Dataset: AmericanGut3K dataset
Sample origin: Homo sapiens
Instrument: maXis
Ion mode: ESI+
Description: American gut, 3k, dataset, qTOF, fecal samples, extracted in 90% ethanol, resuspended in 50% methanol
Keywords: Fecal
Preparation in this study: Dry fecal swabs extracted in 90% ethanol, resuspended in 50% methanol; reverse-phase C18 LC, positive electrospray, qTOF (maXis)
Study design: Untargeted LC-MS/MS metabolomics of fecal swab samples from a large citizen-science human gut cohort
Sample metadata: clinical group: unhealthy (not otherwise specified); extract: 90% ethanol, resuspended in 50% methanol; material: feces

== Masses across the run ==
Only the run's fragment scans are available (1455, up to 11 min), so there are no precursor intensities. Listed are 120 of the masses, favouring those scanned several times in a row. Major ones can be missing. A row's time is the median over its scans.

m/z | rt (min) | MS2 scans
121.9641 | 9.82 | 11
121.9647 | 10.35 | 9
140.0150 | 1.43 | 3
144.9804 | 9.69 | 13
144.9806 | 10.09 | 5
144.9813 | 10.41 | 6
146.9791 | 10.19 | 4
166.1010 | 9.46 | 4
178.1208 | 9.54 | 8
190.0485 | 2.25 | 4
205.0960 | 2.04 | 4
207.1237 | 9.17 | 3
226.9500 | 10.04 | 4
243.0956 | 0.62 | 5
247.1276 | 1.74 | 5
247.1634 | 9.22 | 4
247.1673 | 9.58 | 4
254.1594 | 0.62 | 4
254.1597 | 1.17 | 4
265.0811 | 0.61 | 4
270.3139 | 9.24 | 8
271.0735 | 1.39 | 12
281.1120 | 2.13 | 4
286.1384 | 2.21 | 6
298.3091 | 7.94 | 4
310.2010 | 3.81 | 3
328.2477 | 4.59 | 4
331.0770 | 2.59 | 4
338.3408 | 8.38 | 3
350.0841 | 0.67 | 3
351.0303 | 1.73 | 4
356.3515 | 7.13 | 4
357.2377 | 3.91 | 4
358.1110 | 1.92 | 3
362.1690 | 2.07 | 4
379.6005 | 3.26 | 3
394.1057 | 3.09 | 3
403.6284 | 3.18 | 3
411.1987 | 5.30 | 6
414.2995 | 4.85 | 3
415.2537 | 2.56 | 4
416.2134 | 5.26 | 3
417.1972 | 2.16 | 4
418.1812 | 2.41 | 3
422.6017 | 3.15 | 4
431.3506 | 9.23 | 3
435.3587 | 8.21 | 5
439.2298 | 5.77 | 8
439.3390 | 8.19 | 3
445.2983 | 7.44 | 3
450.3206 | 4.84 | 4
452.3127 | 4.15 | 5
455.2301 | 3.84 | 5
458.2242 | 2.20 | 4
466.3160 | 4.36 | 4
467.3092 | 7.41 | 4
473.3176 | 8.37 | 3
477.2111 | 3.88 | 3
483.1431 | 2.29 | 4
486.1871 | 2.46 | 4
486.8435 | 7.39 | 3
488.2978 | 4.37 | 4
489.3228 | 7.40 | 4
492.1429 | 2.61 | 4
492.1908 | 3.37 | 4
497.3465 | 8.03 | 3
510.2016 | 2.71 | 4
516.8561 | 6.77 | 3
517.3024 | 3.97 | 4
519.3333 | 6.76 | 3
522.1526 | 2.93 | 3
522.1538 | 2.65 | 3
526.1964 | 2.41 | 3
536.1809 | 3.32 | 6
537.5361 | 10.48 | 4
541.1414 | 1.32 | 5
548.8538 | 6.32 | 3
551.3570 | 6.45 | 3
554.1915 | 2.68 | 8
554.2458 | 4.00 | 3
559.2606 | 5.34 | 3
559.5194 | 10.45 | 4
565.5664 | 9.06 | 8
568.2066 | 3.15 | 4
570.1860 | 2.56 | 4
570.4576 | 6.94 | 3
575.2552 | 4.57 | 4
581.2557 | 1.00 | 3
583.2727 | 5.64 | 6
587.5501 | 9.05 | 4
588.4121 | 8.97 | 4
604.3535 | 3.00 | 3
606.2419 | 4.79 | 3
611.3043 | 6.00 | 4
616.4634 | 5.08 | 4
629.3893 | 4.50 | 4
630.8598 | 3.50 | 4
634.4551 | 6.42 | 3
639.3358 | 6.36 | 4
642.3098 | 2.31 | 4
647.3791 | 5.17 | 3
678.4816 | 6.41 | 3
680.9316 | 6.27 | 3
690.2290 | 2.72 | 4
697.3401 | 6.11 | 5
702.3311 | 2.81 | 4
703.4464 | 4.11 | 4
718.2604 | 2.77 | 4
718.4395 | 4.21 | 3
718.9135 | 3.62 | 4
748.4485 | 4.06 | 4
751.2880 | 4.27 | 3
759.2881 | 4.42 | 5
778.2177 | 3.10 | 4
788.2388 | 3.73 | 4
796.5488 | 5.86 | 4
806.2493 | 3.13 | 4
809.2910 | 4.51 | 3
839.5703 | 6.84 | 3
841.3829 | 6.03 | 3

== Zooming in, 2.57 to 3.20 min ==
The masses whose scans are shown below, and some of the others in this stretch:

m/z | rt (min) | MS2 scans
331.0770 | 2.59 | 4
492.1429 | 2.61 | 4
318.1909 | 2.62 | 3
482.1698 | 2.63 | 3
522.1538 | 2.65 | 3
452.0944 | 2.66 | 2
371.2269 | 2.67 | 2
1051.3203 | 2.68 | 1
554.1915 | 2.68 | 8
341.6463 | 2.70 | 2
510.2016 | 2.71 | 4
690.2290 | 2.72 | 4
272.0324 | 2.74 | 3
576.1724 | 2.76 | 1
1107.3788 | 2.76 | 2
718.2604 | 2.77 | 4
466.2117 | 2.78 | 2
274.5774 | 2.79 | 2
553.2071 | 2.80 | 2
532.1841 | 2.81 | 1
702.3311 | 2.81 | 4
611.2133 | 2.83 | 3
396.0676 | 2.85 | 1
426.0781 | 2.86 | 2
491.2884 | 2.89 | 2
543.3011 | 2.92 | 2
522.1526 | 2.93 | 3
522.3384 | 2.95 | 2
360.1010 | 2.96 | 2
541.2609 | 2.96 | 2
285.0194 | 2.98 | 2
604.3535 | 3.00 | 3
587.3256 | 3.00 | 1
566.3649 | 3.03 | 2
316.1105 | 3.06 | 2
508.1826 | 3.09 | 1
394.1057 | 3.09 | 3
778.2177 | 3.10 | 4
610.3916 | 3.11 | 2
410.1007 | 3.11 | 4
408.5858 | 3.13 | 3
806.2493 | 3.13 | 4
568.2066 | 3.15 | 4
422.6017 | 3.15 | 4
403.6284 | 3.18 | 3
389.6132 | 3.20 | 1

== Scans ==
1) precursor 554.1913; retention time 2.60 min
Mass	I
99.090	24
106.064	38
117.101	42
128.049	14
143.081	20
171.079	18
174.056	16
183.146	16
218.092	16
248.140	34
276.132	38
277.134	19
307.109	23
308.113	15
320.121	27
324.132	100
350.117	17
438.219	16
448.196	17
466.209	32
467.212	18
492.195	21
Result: Likely formula C23H31N5O9S ([M+H]+, ion C23H32N5O9S+). Estimated probability 0.77.
Ranked candidates for C23H31N5O9S [M+H]+: CCN(CCNC(=O)NC(C(=O)NC(C(=O)O)C1NC(C(=O)O)C(C)(C)S1)c1ccccc1)C(=O)C(=O)O (0.28); other (0.72)
Peak assignments: 492.195: C23H30N3O9+ loss of H2N2S; 467.212: C21H31N4O8+ loss of C2HNOS; 438.219: C20H32N5O4S+; 307.109: C15H19N2O3S+; 276.132: C14H18N3O3+; 248.140: C15H20O3+•; 218.092: C11H12N3O2+; 174.056: C10H8NO2+; 143.081: C6H11N2O2+; 128.049: C9H6N+; 117.101: C5H13N2O+

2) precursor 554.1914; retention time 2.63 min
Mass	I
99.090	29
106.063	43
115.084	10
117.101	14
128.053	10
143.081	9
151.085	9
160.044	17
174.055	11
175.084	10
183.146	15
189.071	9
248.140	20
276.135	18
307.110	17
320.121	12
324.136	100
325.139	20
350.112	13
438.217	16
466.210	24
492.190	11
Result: Likely formula C23H31N5O9S ([M+H]+, ion C23H32N5O9S+). Estimated probability 0.79. Likely class: Carboxylic acids and derivatives.
Ranked candidates for C23H31N5O9S [M+H]+: CCN(CCNC(=O)NC(C(=O)NC(C(=O)O)C1NC(C(=O)O)C(C)(C)S1)c1ccccc1)C(=O)C(=O)O (0.28); other (0.72)
Peak assignments: 492.190: C22H30N5O6S+ loss of CH2O3; 466.210: C21H32N5O5S+ loss of C2O4; 438.217: C20H32N5O4S+; 350.112: C11H20N5O6S+; 324.136: C15H22N3O3S+; 307.110: C15H19N2O3S+; 174.055: C10H8NO2+; 143.081: C6H11N2O2+; 128.053: C6H10NS+; 117.101: C5H13N2O+; 99.090: C5H11N2+

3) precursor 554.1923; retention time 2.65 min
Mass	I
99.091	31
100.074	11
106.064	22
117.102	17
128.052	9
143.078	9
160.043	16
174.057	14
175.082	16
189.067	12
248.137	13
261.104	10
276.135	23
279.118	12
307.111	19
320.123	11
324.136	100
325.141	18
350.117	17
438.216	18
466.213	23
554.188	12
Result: Likely formula C23H31N5O9S ([M+H]+, ion C23H32N5O9S+). Estimated probability 0.80.
Ranked candidates for C23H31N5O9S [M+H]+: CCN(CCNC(=O)NC(C(=O)NC(C(=O)O)C1NC(C(=O)O)C(C)(C)S1)c1ccccc1)C(=O)C(=O)O (0.28); other (0.72)
Peak assignments: 554.188: C23H32N5O9S+ (precursor); 466.213: C21H32N5O5S+ loss of C2O4; 438.216: C20H32N5O4S+; 307.111: C15H19N2O3S+; 276.135: C14H18N3O3+; 248.137: C13H18N3O2+; 175.082: C5H11N4O3+; 160.043: C6H10NO2S+; 128.052: C6H10NS+; 117.102: C5H13N2O+; 99.091: C5H11N2+

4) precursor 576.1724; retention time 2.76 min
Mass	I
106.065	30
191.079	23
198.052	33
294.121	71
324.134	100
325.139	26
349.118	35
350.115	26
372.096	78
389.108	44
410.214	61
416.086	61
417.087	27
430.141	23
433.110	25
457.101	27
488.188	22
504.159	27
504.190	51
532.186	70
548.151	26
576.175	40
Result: Comes out with scan 1, and together they fit one molecule, C23H31N5O9S, as [M+H]+ there and [M+Na]+ here. That would make the ion C23H31N5NaO9S+.
Peak assignments: 576.175: C23H31N5NaO9S+ (precursor); 548.151: C22H29N4NaO9S+•; 532.186: C22H31N5NaO7S+ loss of CO2; 410.214: C20H29N5NaO3+; 198.052: C10H9NNaO2+; 191.079: C8H12N2NaO2+; 106.065: C7H8N+

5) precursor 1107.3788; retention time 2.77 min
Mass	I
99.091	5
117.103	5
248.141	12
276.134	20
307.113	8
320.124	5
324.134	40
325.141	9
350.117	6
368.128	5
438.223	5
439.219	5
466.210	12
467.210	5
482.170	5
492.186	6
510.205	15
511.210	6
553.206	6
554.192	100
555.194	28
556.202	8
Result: Appears at about the same time as scan 1, and together they fit one molecule, C23H31N5O9S, as [M+H]+ there and [2M+H]+ here. So this ion is probably C46H63N10O18S2+.

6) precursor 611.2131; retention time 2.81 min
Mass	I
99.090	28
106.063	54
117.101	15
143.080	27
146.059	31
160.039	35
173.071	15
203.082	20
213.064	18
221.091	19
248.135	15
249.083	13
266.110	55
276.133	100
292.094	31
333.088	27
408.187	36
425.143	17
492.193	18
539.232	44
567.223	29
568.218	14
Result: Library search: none. Formula: undetermined. Mass differences fit CO2 to 567.223.

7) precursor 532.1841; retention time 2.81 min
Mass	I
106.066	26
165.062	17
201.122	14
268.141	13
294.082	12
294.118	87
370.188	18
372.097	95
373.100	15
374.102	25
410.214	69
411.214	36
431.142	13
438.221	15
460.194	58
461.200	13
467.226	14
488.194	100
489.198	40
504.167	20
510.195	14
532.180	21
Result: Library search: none. Formula: undetermined. Mass differences fit CO2 to 488.194. Small ions: 106.066 C7H8N+.

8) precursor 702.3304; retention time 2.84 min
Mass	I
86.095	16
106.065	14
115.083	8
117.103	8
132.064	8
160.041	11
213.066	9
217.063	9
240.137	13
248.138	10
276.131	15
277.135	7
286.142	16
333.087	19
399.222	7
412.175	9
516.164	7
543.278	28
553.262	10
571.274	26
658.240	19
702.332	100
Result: Likely formula C29H47N7O13 ([M+H]+, ion C29H48N7O13+). A better scan would help confirm this. Estimated probability 0.72.
Peak assignments: 702.332: C29H48N7O13+ (precursor); 516.164: C18H26N7O11+; 248.138: C13H18N3O2+; 213.066: C12H9N2O2+; 117.103: C5H13N2O+; 106.065: C7H8N+; 86.095: C5H12N+

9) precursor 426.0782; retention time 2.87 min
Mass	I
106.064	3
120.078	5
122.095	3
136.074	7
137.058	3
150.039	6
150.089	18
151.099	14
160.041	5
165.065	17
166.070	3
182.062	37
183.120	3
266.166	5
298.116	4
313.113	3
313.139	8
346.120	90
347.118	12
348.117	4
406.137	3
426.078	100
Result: Likely formula C17H19N3O6S2 ([M+H]+, ion C17H20N3O6S2+). Estimated probability 0.71.
Peak assignments: 426.078: C17H20N3O6S2+ (precursor); 348.117: C16H18N3O6+ loss of CH2S2; 346.120: C17H20N3O3S+ loss of SO3; 165.065: C8H9N2O2+; 151.099: C9H13NO+•

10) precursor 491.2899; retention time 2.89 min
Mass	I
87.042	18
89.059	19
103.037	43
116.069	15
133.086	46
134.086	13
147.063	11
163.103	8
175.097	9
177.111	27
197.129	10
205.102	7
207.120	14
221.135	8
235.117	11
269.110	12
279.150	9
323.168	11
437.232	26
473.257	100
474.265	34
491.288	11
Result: Tentative composition C28H44O5P+. This spectrum alone may not be enough to confirm it.

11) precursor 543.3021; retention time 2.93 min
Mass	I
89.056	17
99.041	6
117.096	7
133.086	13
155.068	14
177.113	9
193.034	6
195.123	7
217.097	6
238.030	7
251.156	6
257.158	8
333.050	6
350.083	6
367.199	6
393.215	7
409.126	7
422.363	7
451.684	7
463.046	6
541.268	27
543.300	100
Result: Tentative composition C24H47O13+. A better scan would help confirm this.

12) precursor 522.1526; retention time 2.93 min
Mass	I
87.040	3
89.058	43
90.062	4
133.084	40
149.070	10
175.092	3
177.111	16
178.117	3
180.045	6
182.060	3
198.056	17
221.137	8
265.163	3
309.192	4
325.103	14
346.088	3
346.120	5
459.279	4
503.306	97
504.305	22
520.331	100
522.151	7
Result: Tentative composition C23H28N3O9S+. A better scan would help confirm this. Some main peaks are unassigned, so the spectrum may be mixed.

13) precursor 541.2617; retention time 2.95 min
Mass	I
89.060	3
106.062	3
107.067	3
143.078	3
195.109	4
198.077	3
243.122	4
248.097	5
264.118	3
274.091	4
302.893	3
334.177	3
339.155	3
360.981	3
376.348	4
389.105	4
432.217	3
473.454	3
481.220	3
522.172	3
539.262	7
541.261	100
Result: Tentative composition C22H46KO12+. A better scan would help confirm this.

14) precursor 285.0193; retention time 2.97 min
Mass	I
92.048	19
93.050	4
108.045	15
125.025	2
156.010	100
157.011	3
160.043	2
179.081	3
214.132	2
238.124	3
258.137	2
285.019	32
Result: [M+H]+ of C10H9ClN4O2S; probably Sulfachloropyridazine, Nc1ccc(S(=O)(=O)Nc2ccc(Cl)nn2)cc1 or a near isomer. A better scan would help confirm this. Estimated probability 0.86.
Peak assignments: 285.019: C10H10ClN4O2S+ (precursor); 108.045: C6H6NO+

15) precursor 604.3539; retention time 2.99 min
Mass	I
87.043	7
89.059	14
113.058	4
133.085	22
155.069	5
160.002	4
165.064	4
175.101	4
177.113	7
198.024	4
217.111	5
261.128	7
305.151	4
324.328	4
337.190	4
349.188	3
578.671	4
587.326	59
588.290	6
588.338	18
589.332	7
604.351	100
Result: Likely formula C26H50O14 ([M+NH4]+, ion C26H54NO14+). A better scan would help confirm this. Estimated probability 0.90.
Peak assignments: 604.351: C26H54NO14+ (precursor); 587.326: C26H51O14+ loss of NH3; 305.151: C21H21O2+; 261.128: C19H17O+; 198.024: C4H8NO8+; 177.113: C11H15NO+•; 89.059: C4H9O2+; 87.043: C4H7O2+

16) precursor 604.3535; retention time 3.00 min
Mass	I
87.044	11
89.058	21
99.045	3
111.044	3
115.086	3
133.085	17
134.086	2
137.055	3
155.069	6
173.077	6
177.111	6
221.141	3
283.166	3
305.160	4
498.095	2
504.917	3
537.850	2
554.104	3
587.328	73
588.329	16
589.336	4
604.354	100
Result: Likely formula C26H50O14 ([M+NH4]+, ion C26H54NO14+). A better scan would help confirm this. Estimated probability 0.90.
Peak assignments: 604.354: C26H54NO14+ (precursor); 587.328: C26H51O14+ loss of NH3; 305.160: C14H25O7+; 177.111: C8H17O4+; 133.085: C6H13O3+; 111.044: C6H7O2+; 87.044: C4H7O2+

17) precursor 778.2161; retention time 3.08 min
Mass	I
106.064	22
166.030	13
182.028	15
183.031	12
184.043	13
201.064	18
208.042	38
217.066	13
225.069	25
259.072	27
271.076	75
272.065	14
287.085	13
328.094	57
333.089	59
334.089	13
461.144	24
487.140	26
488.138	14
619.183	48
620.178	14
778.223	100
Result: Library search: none. Formula: undetermined. Small ions: 106.064 C7H8N+.

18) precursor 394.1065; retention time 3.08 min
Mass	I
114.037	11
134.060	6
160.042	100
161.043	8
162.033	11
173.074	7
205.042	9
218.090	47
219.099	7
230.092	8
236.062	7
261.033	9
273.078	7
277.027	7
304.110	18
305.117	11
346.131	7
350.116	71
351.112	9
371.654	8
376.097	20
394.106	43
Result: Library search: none. Candidate ion formulas, none certain: C17H20N3O6S+ 0.83. If right, neutral C17H19N3O6S, [M+H]+. Under C17H20N3O6S+: fragment formulas: 376.097 C17H18N3O5S+, 350.116 C16H20N3O4S+, 304.110 C15H18N3O2S+, 277.027 C12H9N2O4S+, 273.078 C12H17O5S+, 261.033 C12H9N2O3S+, 230.092 C12H12N3O2+, 205.042 C10H9N2OS+, 173.074 C7H13N2OS+, 160.042 C6H10NO2S+, 134.060 C8H8NO+, 114.037 C5H8NS+. Mass differences fit H2O to 376.097, CO2 to 350.116.

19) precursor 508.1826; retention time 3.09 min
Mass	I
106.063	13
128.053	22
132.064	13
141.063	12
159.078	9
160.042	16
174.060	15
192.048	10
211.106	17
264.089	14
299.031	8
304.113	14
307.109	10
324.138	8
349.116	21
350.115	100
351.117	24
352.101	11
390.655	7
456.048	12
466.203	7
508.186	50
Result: Tentative composition C22H30N5O7S+. A better scan would help confirm this. Estimated probability 0.64.
Peak assignments: 508.186: C22H30N5O7S+ (precursor); 324.138: C15H22N3O3S+; 192.048: C10H10NOS+; 160.042: C6H10NO2S+; 128.053: C6H10NS+

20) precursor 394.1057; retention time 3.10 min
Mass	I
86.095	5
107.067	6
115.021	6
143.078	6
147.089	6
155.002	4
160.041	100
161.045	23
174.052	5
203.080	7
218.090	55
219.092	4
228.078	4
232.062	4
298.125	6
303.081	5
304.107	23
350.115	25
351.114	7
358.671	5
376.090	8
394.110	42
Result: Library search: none. Candidate ion formulas, none certain: C15H19F3N3O4S+ 0.59. If right, neutral C15H18F3N3O4S, [M+H]+. Under C15H19F3N3O4S+: fragments: 350.115 C14H19F3N3O2S+, 304.107 C13H17F3N3S+, 303.081 C12H16FN2O4S+, 218.090 C9H11F3N3+, 203.080 C11H11N2O2+, 143.078 C4H10F3N2+, 115.021 C5H7OS+, 107.067 C5H9F2+, 86.095 C5H12N+. Mass differences fit CO2 to 350.115.

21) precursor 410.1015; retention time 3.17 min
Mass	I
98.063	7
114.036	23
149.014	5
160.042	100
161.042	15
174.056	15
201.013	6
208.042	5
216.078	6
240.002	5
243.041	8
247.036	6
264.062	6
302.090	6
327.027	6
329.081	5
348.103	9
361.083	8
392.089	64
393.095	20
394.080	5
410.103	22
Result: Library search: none. Candidate ion formulas, none certain: C17H20N3O7S+ 0.60. If right, neutral C17H19N3O7S, [M+H]+. Under C17H20N3O7S+: assigned product ions: 392.089 C17H18N3O6S+, 329.081 C13H17N2O6S+, 327.027 C12H11N2O7S+, 247.036 C8H11N2O5S+, 243.041 C12H7N2O4+, 208.042 C10H10NO2S+, 201.013 C6H5N2O6+, 174.056 C10H8NO2+, 160.042 C6H10NO2S+, 114.036 C5H8NS+. Mass differences fit H2O to 392.089.

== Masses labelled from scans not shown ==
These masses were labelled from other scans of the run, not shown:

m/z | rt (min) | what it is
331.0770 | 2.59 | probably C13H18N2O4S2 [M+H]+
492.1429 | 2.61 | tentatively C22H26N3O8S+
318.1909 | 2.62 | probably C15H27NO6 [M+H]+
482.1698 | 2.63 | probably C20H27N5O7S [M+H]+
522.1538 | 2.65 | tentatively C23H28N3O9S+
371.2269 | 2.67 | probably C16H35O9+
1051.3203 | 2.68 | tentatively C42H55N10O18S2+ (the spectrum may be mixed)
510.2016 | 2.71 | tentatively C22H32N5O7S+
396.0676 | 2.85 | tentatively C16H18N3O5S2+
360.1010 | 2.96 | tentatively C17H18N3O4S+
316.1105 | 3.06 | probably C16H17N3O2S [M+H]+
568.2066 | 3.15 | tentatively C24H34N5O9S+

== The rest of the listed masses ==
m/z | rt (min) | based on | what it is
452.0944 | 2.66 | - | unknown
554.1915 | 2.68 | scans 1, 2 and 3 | probably C23H31N5O9S [M+H]+
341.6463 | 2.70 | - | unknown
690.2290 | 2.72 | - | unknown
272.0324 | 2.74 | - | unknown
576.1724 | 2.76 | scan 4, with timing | probably [M+Na]+ of the molecule that gives 554.1915 (C23H31N5O9S)
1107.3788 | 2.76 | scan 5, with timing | probably [2M+H]+ of the molecule that gives 554.1915 (C23H31N5O9S)
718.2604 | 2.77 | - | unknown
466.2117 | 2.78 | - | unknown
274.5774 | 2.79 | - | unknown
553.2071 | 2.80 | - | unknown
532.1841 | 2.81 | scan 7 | unknown
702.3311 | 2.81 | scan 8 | probably C29H47N7O13 [M+H]+
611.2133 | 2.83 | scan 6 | unknown
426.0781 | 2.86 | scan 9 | probably C17H19N3O6S2 [M+H]+
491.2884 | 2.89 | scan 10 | tentatively C28H44O5P+
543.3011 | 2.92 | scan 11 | tentatively C24H47O13+, in a PEG-type series, so probably a contaminant
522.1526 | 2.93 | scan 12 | tentatively C23H28N3O9S+ (the spectrum may be mixed)
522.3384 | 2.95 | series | probably an ethoxylated polymer, in a series with steps of C2H4O
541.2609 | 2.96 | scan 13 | tentatively C22H46KO12+
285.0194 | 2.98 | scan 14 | likely Sulfachloropyridazine or an isomer, C10H9ClN4O2S [M+H]+, often an added standard
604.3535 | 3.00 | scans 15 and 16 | probably C26H50O14 [M+NH4]+
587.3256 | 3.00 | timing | probably [M+H]+ of the molecule that gives 604.3535 (C26H50O14)
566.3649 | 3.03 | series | probably an ethoxylated polymer, in a series with steps of C2H4O
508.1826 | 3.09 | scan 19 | tentatively C22H30N5O7S+
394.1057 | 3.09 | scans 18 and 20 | unknown
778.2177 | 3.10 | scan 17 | unknown
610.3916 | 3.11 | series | probably an ethoxylated polymer, in a series with steps of C2H4O
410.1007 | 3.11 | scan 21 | unknown
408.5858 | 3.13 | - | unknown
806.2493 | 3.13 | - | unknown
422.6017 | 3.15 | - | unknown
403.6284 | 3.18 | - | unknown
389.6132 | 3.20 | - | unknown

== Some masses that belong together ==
- At 2.68 min, 3 masses probably come from one molecule, C23H31N5O9S: 554.1915 [M+H]+, 576.1724 [M+Na]+ and 1107.3788 [2M+H]+.
- At 3.00 min, 2 masses probably come from one molecule, C26H50O14: 604.3535 [M+NH4]+ and 587.3256 [M+H]+.